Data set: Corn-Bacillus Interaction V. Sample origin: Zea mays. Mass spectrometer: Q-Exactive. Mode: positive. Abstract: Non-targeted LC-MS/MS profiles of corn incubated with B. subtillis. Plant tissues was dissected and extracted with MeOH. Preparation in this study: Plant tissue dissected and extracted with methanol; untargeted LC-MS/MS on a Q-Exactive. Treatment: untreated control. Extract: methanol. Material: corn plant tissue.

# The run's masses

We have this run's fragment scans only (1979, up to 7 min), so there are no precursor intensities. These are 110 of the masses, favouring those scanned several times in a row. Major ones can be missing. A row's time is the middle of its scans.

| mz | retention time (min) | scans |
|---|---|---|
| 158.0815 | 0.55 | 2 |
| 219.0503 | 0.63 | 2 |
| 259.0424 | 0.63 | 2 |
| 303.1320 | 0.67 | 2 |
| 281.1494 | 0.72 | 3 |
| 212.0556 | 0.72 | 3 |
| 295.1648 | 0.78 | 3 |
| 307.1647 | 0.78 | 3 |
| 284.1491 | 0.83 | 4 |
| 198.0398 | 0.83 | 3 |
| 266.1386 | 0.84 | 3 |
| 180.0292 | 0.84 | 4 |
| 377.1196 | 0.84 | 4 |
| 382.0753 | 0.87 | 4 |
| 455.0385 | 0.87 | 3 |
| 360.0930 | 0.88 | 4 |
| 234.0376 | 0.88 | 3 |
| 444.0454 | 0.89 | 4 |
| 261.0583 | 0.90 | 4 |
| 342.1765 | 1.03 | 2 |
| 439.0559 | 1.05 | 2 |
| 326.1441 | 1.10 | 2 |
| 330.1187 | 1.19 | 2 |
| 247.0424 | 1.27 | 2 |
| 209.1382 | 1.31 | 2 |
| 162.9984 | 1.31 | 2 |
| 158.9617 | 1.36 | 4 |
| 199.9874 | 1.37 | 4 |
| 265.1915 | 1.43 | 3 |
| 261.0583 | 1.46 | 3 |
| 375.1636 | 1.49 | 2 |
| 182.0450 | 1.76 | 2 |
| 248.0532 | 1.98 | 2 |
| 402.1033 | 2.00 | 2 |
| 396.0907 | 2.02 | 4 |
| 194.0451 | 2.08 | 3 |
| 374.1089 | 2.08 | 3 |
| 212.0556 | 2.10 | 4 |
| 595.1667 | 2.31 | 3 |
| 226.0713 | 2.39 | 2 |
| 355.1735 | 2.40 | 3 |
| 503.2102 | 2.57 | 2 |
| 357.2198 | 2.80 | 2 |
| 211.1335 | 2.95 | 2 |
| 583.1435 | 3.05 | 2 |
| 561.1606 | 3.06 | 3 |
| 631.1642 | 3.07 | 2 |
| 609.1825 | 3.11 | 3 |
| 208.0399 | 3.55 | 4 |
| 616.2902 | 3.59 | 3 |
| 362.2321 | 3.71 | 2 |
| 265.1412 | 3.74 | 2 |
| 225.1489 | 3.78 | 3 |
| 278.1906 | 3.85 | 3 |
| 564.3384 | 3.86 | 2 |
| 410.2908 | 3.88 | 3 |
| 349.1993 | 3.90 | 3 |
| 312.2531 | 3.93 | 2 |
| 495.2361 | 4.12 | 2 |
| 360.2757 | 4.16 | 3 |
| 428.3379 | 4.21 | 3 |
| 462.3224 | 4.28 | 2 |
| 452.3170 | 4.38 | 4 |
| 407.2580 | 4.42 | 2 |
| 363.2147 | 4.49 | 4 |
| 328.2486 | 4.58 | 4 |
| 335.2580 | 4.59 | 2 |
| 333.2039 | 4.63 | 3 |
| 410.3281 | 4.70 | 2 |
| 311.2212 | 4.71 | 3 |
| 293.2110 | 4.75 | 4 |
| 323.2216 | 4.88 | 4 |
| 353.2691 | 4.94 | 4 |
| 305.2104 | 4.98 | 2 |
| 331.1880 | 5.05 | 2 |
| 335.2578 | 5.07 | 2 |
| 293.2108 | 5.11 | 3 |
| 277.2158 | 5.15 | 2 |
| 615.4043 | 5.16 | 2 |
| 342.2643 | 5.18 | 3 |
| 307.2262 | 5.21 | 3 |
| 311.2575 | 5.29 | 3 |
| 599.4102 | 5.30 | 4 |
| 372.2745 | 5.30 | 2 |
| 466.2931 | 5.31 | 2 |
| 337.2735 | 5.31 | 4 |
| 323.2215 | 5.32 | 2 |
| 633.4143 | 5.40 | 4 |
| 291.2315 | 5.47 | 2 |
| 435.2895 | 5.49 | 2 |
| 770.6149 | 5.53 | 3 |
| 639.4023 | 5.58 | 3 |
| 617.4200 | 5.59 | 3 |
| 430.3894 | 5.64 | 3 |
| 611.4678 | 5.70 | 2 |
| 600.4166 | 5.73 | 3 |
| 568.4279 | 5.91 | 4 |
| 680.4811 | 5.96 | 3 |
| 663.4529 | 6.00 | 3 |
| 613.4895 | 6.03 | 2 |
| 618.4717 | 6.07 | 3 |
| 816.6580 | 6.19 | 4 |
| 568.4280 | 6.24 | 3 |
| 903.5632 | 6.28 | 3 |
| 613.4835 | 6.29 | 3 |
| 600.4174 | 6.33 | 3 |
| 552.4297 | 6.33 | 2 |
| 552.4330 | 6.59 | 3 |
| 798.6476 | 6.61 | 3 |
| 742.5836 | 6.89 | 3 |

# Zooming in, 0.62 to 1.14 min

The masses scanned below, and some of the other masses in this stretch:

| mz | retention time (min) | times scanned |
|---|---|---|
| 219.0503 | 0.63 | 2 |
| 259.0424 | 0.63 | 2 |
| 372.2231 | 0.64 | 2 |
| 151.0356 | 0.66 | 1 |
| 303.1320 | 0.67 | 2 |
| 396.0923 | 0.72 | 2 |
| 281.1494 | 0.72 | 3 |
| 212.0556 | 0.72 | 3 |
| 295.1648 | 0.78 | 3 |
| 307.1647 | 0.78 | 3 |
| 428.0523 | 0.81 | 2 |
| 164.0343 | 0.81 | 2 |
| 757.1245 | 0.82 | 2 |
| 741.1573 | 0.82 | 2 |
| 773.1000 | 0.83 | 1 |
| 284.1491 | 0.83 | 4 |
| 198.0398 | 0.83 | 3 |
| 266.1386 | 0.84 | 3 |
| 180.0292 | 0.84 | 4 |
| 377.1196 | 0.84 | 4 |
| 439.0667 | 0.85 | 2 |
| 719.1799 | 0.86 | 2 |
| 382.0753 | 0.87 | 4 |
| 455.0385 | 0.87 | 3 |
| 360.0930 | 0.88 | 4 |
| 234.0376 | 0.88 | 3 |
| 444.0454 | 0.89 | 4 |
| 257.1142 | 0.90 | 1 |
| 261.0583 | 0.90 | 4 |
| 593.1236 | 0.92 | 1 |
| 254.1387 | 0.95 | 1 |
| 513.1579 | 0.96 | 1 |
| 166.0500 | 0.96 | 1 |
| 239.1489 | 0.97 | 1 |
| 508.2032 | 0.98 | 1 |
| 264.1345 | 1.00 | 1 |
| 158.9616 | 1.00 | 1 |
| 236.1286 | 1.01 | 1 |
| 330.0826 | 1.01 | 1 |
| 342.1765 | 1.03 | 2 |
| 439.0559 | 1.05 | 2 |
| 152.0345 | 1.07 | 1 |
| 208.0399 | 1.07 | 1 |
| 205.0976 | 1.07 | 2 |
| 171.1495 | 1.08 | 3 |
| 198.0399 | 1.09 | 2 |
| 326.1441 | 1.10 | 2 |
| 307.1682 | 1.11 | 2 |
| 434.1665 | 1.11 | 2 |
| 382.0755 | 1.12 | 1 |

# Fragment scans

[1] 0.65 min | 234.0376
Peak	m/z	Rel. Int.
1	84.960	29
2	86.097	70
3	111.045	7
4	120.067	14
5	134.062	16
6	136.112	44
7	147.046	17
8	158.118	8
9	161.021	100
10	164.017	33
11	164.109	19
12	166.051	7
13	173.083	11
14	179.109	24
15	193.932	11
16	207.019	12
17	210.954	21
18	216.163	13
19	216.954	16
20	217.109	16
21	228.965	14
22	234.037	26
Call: Ion formula C9H9NNaO5+; adduct and structure open. This ion alone may not settle the call. Much of the strong signal is not assigned to this ion.

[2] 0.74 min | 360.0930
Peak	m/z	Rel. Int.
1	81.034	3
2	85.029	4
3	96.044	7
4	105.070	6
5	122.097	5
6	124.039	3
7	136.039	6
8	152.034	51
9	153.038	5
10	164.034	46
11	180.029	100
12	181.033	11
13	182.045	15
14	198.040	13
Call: [M+H]+ of C14H17NO10; a weak lead is TRIBOA-glucoside, O=C1C(OC2OC(CO)C(O)C(O)C2O)Oc2cc(O)ccc2N1O or something close to it. Estimated probability 0.54.
Fragment ions: m/z 198.040 C8H8NO5+ (loss of C6H10O5); m/z 182.045 C8H8NO4+ (loss of C6H10O6); m/z 180.029 C8H6NO4+ (loss of C6H12O6); m/z 164.034 C8H6NO3+ (loss of C6H12O7); m/z 152.034 C7H6NO3+; m/z 136.039 C7H6NO2+; m/z 122.097 C8H12N+; m/z 105.070 C8H9+; m/z 96.044 C5H6NO+; m/z 85.029 C4H5O2+

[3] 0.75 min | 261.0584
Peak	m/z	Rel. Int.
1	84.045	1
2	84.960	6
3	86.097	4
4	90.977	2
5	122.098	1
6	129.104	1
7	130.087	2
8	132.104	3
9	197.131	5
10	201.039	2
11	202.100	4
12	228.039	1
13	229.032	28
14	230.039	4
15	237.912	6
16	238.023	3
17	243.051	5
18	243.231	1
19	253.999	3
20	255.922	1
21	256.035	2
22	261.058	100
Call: Neutral losses: CH4O to 229.032.

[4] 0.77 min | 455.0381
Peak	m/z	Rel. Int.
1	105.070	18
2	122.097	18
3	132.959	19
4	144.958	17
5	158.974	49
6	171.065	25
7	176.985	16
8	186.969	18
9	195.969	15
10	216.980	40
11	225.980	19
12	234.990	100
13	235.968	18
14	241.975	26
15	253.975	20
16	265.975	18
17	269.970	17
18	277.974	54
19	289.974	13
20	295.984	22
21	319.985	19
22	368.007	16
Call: Likely inorganic or metal-containing ion. Estimated probability 0.80.

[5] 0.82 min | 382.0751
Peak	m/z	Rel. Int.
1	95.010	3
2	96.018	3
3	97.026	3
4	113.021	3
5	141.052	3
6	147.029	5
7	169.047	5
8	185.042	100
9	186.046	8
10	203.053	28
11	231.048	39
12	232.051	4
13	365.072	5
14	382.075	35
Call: Elutes with scan 2, and the two masses fit one molecule, C14H17NO10, as [M+H]+ there and [M+Na]+ here. So this ion is probably C14H17NNaO10+.
Fragment ions: m/z 382.075 C14H17NNaO10+ (precursor); m/z 231.048 C7H12NaO7+ (loss of C7H5NO3); m/z 203.053 C6H12NaO6+ (loss of C8H5NO4); m/z 185.042 C6H10NaO5+ (loss of C8H7NO5); m/z 169.047 C6H10NaO4+; m/z 147.029 C5H7O5+

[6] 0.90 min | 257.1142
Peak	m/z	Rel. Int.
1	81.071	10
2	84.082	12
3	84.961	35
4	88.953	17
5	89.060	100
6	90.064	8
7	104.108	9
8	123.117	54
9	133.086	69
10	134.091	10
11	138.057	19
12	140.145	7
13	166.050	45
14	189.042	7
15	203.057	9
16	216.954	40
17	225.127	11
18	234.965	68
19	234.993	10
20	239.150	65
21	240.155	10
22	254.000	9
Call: Tentative composition C11H17N2O5+. A better scan would help confirm this. Estimated probability 0.70.
Fragment ions: m/z 166.050 C8H8NO3+ (loss of C3H9NO2); m/z 133.086 C6H13O3+ (loss of C5H4N2O2); m/z 123.117 C9H15+ (loss of C2H2N2O5); m/z 104.108 C5H14NO+ (loss of C6H3NO4); m/z 89.060 C4H9O2+ (loss of C7H8N2O3); m/z 84.082 C5H10N+ (loss of C6H7NO5); m/z 81.071 C6H9+ (loss of C5H8N2O5)

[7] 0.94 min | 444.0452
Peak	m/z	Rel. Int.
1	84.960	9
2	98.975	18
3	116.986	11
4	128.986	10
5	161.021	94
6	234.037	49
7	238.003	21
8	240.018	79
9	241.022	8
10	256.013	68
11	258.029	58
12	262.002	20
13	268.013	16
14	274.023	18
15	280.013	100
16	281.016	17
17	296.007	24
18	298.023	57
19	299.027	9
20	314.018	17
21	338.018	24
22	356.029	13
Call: Likely metal adduct ion. Estimated probability 0.55.

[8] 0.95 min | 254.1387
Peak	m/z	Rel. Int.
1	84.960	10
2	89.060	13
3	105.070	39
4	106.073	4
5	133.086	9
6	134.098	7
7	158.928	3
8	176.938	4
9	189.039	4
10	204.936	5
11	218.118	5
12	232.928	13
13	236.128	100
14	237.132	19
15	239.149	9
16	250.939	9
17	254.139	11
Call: Likely formula C13H19NO4 ([M+H]+, ion C13H20NO4+). Estimated probability 0.91. Likely class: Benzene and substituted derivatives.
Fragment ions: m/z 254.139 C13H20NO4+ (precursor); m/z 236.128 C13H18NO3+ (loss of H2O); m/z 218.118 C13H16NO2+ (loss of 2 H2O); m/z 133.086 C6H13O3+ (loss of C7H7NO); m/z 105.070 C8H9+ (loss of C5H11NO4); m/z 89.060 C4H9O2+ (loss of C9H11NO2)

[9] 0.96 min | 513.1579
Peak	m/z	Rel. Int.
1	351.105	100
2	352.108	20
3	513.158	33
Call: Likely formula C21H30O13 ([M+Na]+, ion C21H30NaO13+). Estimated probability 0.97.
Fragment ions: m/z 513.158 C21H30NaO13+ (precursor); m/z 351.105 C15H20NaO8+ (loss of C6H10O5)

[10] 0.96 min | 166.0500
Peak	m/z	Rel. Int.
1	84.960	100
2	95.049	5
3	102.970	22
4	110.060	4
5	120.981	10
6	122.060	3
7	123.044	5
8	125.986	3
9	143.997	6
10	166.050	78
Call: Reads as calcium adduct ion (CaC2H12N3O3+). Estimated probability 0.59.

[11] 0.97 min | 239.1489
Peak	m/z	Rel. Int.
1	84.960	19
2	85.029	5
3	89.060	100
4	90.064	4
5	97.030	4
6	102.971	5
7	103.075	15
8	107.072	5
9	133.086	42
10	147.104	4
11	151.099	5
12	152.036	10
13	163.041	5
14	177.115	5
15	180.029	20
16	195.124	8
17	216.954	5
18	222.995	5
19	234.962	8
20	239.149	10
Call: [M+H]+ of C10H22O6, probably pentaethylene glycol, OCCOCCOCCOCCOCCO. Estimated probability 0.83. Likely class: Organooxygen compounds.
Fragment ions: m/z 239.149 C10H23O6+ (precursor); m/z 195.124 C8H19O5+ (loss of C2H4O); m/z 133.086 C6H13O3+ (loss of C4H10O3); m/z 103.075 C5H11O2+ (loss of C5H12O4); m/z 89.060 C4H9O2+ (loss of C6H14O4); m/z 85.029 C4H5O2+
Structure candidates for C10H22O6 [M+H]+, most likely first: pentaethylene glycol, OCCOCCOCCOCCOCCO: 0.83; other: 0.17

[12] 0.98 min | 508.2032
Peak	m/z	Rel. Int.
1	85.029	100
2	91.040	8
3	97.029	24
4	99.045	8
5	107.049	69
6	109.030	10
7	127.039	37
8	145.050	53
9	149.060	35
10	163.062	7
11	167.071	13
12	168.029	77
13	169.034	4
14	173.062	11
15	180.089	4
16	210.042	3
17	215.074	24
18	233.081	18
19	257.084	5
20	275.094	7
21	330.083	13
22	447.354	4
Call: Comes out with scan 9, and the two masses fit one molecule, C21H30O13, as [M+Na]+ there and [M+NH4]+ here. That would make the ion C21H34NO13+.
Fragment ions: m/z 330.083 C13H16NO9+ (loss of C8H18O4); m/z 233.081 C13H13O4+; m/z 215.074 C16H9N+•; m/z 168.029 C7H6NO4+; m/z 167.071 C9H11O3+; m/z 149.060 C9H9O2+; m/z 145.050 C6H9O4+; m/z 127.039 C6H7O3+; m/z 107.049 C7H7O+; m/z 99.045 C5H7O2+; m/z 97.029 C5H5O2+; m/z 91.040 C3H7O3+; m/z 85.029 C4H5O2+

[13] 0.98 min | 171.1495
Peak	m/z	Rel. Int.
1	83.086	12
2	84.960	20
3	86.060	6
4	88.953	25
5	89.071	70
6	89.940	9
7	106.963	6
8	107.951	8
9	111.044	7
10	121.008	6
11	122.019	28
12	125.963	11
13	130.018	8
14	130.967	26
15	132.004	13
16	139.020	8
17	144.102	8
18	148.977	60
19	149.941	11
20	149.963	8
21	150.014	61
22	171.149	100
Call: Tentative composition C9H19N2O+. A better scan would help confirm this. Much of the strong signal is not assigned to this ion.

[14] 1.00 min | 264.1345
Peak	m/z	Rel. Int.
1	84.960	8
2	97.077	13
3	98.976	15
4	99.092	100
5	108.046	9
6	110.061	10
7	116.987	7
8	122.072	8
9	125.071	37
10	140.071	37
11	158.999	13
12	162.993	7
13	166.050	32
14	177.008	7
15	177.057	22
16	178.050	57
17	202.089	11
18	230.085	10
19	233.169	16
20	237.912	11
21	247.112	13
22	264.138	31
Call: Likely formula C13H17N3O3 ([M+H]+, ion C13H18N3O3+). Estimated probability 0.85.
Fragment ions: m/z 178.050 C9H8NO3+ (loss of C4H10N2); m/z 177.057 C13H7N+•; m/z 166.050 C8H8NO3+ (loss of C5H10N2); m/z 140.071 C7H10NO2+ (loss of C6H8N2O); m/z 125.071 C6H9N2O+ (loss of C7H9NO2); m/z 122.072 C6H8N3+ (loss of C7H10O3); m/z 110.061 C6H8NO+ (loss of C7H10N2O2); m/z 99.092 C5H11N2+ (loss of C8H7NO3); m/z 97.077 C5H9N2+ (loss of C8H9NO3)

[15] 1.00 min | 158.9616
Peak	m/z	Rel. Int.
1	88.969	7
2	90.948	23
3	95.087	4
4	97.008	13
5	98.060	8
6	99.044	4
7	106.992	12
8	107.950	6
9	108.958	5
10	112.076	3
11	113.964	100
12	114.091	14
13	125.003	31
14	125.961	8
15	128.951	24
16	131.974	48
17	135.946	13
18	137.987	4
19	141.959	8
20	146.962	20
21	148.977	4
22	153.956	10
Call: Likely salt cluster ion. Estimated probability 0.80.

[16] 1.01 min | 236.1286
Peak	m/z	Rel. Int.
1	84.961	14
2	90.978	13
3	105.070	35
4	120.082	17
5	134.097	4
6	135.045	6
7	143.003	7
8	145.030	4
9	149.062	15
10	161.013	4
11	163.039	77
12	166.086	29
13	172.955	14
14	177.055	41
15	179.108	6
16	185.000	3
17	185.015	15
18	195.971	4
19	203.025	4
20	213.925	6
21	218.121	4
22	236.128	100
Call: [M+H]+ of C13H17NO3; a weak lead is 3-(3,4-dihydroxyphenyl)-N-(2-methylpropyl)prop-2-enamide, CC(C)CNC(=O)C=Cc1ccc(O)c(O)c1 or something close to it. Estimated probability 0.51. Likely class: Cinnamic acids and derivatives.
Fragment ions: m/z 236.128 C13H18NO3+ (precursor); m/z 177.055 C10H9O3+ (loss of C3H9N); m/z 166.086 C9H12NO2+ (loss of C4H6O); m/z 163.039 C9H7O3+ (loss of C4H11N); m/z 135.045 C8H7O2+ (loss of C5H11NO); m/z 134.097 C9H12N+ (loss of C4H6O3); m/z 105.070 C8H9+ (loss of C5H9NO3)
Structure candidates for C13H17NO3 [M+H]+, most likely first: 3-(3,4-dihydroxyphenyl)-N-(2-methylpropyl)prop-2-enamide, CC(C)CNC(=O)C=Cc1ccc(O)c(O)c1: 0.40; N-butyl-3-(3,4-dihydroxyphenyl)prop-2-enamide, CCCCNC(=O)C=Cc1ccc(O)c(O)c1: 0.10; other: 0.50

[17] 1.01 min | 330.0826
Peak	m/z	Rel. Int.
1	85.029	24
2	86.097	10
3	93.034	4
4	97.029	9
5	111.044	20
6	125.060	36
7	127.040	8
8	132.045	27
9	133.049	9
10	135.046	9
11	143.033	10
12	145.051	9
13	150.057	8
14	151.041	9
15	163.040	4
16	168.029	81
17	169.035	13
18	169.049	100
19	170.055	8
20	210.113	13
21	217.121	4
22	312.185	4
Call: Tentative composition C13H16NO9+. Estimated probability 0.65.
Fragment ions: m/z 169.049 C8H9O4+ (loss of C5H7NO5); m/z 168.029 C7H6NO4+ (loss of C6H10O5); m/z 143.033 C6H7O4+ (loss of C7H9NO5); m/z 132.045 C8H6NO+ (loss of C5H10O8); m/z 125.060 C7H9O2+; m/z 111.044 C6H7O2+; m/z 97.029 C5H5O2+; m/z 86.097 C5H12N+; m/z 85.029 C4H5O2+

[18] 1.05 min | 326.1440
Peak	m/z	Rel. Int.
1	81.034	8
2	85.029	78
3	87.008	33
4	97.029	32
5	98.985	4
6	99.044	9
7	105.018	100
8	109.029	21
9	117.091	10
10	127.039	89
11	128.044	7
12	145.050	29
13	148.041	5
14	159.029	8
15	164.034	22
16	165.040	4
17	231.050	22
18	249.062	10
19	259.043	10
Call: Ion formula C12H24NO9+; adduct and structure open. Estimated probability 1.00. Likely class: Organooxygen compounds.
Fragment ions: m/z 249.062 C9H13O8+; m/z 231.050 C9H11O7+; m/z 164.034 C8H6NO3+; m/z 159.029 C6H7O5+; m/z 145.050 C6H9O4+ (loss of C6H15NO5); m/z 127.039 C6H7O3+; m/z 117.091 C6H13O2+; m/z 109.029 C6H5O2+; m/z 105.018 C3H5O4+; m/z 99.044 C5H7O2+; m/z 97.029 C5H5O2+; m/z 87.008 C3H3O3+; m/z 85.029 C4H5O2+; m/z 81.034 C5H5O+

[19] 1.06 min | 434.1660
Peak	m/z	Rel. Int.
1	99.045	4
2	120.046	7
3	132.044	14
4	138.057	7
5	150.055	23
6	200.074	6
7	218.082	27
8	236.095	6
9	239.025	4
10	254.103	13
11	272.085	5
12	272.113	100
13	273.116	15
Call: Likely formula C18H27NO11 ([M+H]+, ion C18H28NO11+). Estimated probability 1.00.
Fragment ions: m/z 272.113 C12H18NO6+ (loss of C6H10O5); m/z 254.103 C12H16NO5+ (loss of C6H12O6); m/z 218.082 C12H12NO3+; m/z 150.055 C8H8NO2+; m/z 132.044 C8H6NO+; m/z 99.045 C5H7O2+
Structure candidates for C18H27NO11 [M+H]+, most likely first: O=C(O)c1ccccc1NCC(O)C(OC1OC(CO)C(O)C(O)C1O)C(O)CO (in silico): 0.11; O=C(O)c1ccccc1NCC(O)C(O)C(O)COC1OC(CO)C(O)C(O)C1O (in silico): 0.06; O=C(O)c1ccccc1NCC(O)C(O)C(CO)OC1OC(CO)C(O)C(O)C1O (in silico): 0.03; other: 0.80

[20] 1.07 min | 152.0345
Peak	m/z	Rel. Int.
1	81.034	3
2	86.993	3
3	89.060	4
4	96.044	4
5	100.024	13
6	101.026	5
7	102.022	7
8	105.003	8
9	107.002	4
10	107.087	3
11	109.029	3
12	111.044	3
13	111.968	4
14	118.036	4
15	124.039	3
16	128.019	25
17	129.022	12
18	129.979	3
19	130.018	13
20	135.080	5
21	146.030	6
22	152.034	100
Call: Ion formula C7H6NO3+; adduct and structure open. A better scan would help confirm this.

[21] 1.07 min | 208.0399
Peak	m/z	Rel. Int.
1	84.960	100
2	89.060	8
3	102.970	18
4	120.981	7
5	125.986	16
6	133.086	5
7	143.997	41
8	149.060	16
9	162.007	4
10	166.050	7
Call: Reads as calcium adduct ion (CaC7H10N3O2+). Estimated probability 0.80.

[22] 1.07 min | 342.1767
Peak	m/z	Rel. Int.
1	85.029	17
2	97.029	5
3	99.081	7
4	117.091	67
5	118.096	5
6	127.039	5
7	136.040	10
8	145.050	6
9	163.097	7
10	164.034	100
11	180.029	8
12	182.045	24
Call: Ion formula C13H28NO9+; adduct and structure open. Estimated probability 0.97. Likely class: Fatty Acyls.
Fragment ions: m/z 182.045 C8H8NO4+; m/z 180.029 C8H6NO4+; m/z 164.034 C8H6NO3+; m/z 163.097 C7H15O4+ (loss of C6H13NO5); m/z 145.050 C6H9O4+; m/z 127.039 C6H7O3+; m/z 117.091 C6H13O2+; m/z 99.081 C6H11O+; m/z 97.029 C5H5O2+; m/z 85.029 C4H5O2+

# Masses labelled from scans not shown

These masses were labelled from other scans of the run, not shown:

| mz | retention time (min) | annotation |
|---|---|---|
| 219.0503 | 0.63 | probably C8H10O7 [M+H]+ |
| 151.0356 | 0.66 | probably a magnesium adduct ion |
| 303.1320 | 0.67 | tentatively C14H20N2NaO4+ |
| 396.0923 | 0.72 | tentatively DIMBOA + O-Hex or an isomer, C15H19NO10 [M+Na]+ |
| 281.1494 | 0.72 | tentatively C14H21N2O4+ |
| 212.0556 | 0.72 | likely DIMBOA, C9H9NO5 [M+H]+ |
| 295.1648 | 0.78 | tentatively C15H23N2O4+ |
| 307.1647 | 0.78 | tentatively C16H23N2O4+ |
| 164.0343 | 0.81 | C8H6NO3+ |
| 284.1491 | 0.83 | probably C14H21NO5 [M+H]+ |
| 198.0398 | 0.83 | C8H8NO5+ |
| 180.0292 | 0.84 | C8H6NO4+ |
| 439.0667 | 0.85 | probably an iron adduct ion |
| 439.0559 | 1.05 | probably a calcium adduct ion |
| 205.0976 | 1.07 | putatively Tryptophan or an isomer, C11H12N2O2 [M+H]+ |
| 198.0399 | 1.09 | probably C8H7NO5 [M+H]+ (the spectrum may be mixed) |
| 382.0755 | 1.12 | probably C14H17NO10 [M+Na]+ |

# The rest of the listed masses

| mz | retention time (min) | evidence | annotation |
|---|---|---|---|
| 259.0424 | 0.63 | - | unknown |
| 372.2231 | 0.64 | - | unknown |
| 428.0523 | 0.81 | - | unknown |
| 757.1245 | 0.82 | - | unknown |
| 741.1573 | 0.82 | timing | probably [2M+Na]+ of the molecule that gives 360.0930 (tentatively TRIBOA-glucoside or an isomer) |
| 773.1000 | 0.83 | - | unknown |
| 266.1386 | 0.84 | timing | probably [M+H-H2O]+ of the molecule that gives 284.1491 (C14H21NO5) |
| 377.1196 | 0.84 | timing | probably [M+NH4]+ of the molecule that gives 360.0930 (tentatively TRIBOA-glucoside or an isomer) |
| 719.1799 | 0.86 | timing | probably [2M+H]+ of the molecule that gives 360.0930 (tentatively TRIBOA-glucoside or an isomer) |
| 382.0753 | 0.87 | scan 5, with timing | probably [M+Na]+ of the molecule that gives 360.0930 (tentatively TRIBOA-glucoside or an isomer) |
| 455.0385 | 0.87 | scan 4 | probably an inorganic or metal-containing ion |
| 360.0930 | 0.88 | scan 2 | tentatively TRIBOA-glucoside or an isomer, C14H17NO10 [M+H]+ |
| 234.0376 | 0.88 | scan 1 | probably C9H9NNaO5+ (the spectrum may be mixed) |
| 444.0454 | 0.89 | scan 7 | probably a metal adduct ion |
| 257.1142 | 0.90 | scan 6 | tentatively C11H17N2O5+ |
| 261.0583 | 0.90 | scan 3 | unknown |
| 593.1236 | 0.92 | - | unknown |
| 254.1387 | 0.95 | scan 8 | probably C13H19NO4 [M+H]+ |
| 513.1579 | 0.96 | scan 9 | probably C21H30O13 [M+Na]+ |
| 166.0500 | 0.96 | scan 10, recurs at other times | probably a calcium adduct ion (perhaps background, or a peak's tail) |
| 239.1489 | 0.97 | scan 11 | likely pentaethylene glycol, C10H22O6 [M+H]+, usually a lab contaminant |
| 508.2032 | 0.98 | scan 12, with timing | probably [M+NH4]+ of the molecule that gives 513.1579 (C21H30O13) |
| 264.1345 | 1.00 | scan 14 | probably C13H17N3O3 [M+H]+ |
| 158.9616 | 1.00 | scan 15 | probably a salt cluster ion |
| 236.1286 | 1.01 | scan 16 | tentatively 3-(3,4-dihydroxyphenyl)-N-(2-methylpropyl)prop-2-enamide or an isomer, C13H17NO3 [M+H]+ |
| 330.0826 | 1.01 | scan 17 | tentatively C13H16NO9+ |
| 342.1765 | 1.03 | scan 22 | C13H28NO9+ |
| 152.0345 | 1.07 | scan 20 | probably C7H6NO3+ |
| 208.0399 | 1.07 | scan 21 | probably a calcium adduct ion |
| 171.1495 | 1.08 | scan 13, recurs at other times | tentatively C9H19N2O+ (the spectrum may be mixed) (perhaps background, or a peak's tail) |
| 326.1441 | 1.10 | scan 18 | C12H24NO9+ |
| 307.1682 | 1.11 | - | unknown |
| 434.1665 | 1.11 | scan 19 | probably C18H27NO11 [M+H]+ |

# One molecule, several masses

- At 0.83 min, 2 masses probably come from one molecule, C14H21NO5: 284.1491 [M+H]+ and 266.1386 [M+H-H2O]+.
- At 0.88 min, 5 masses probably come from one molecule, tentatively TRIBOA-glucoside or an isomer (C14H17NO10): 360.0930 [M+H]+, 382.0753 [M+Na]+, 377.1196 [M+NH4]+, 719.1799 [2M+H]+ and 741.1573 [2M+Na]+.
- At 0.96 min, 2 masses probably come from one molecule, C21H30O13: 513.1579 [M+Na]+ and 508.2032 [M+NH4]+.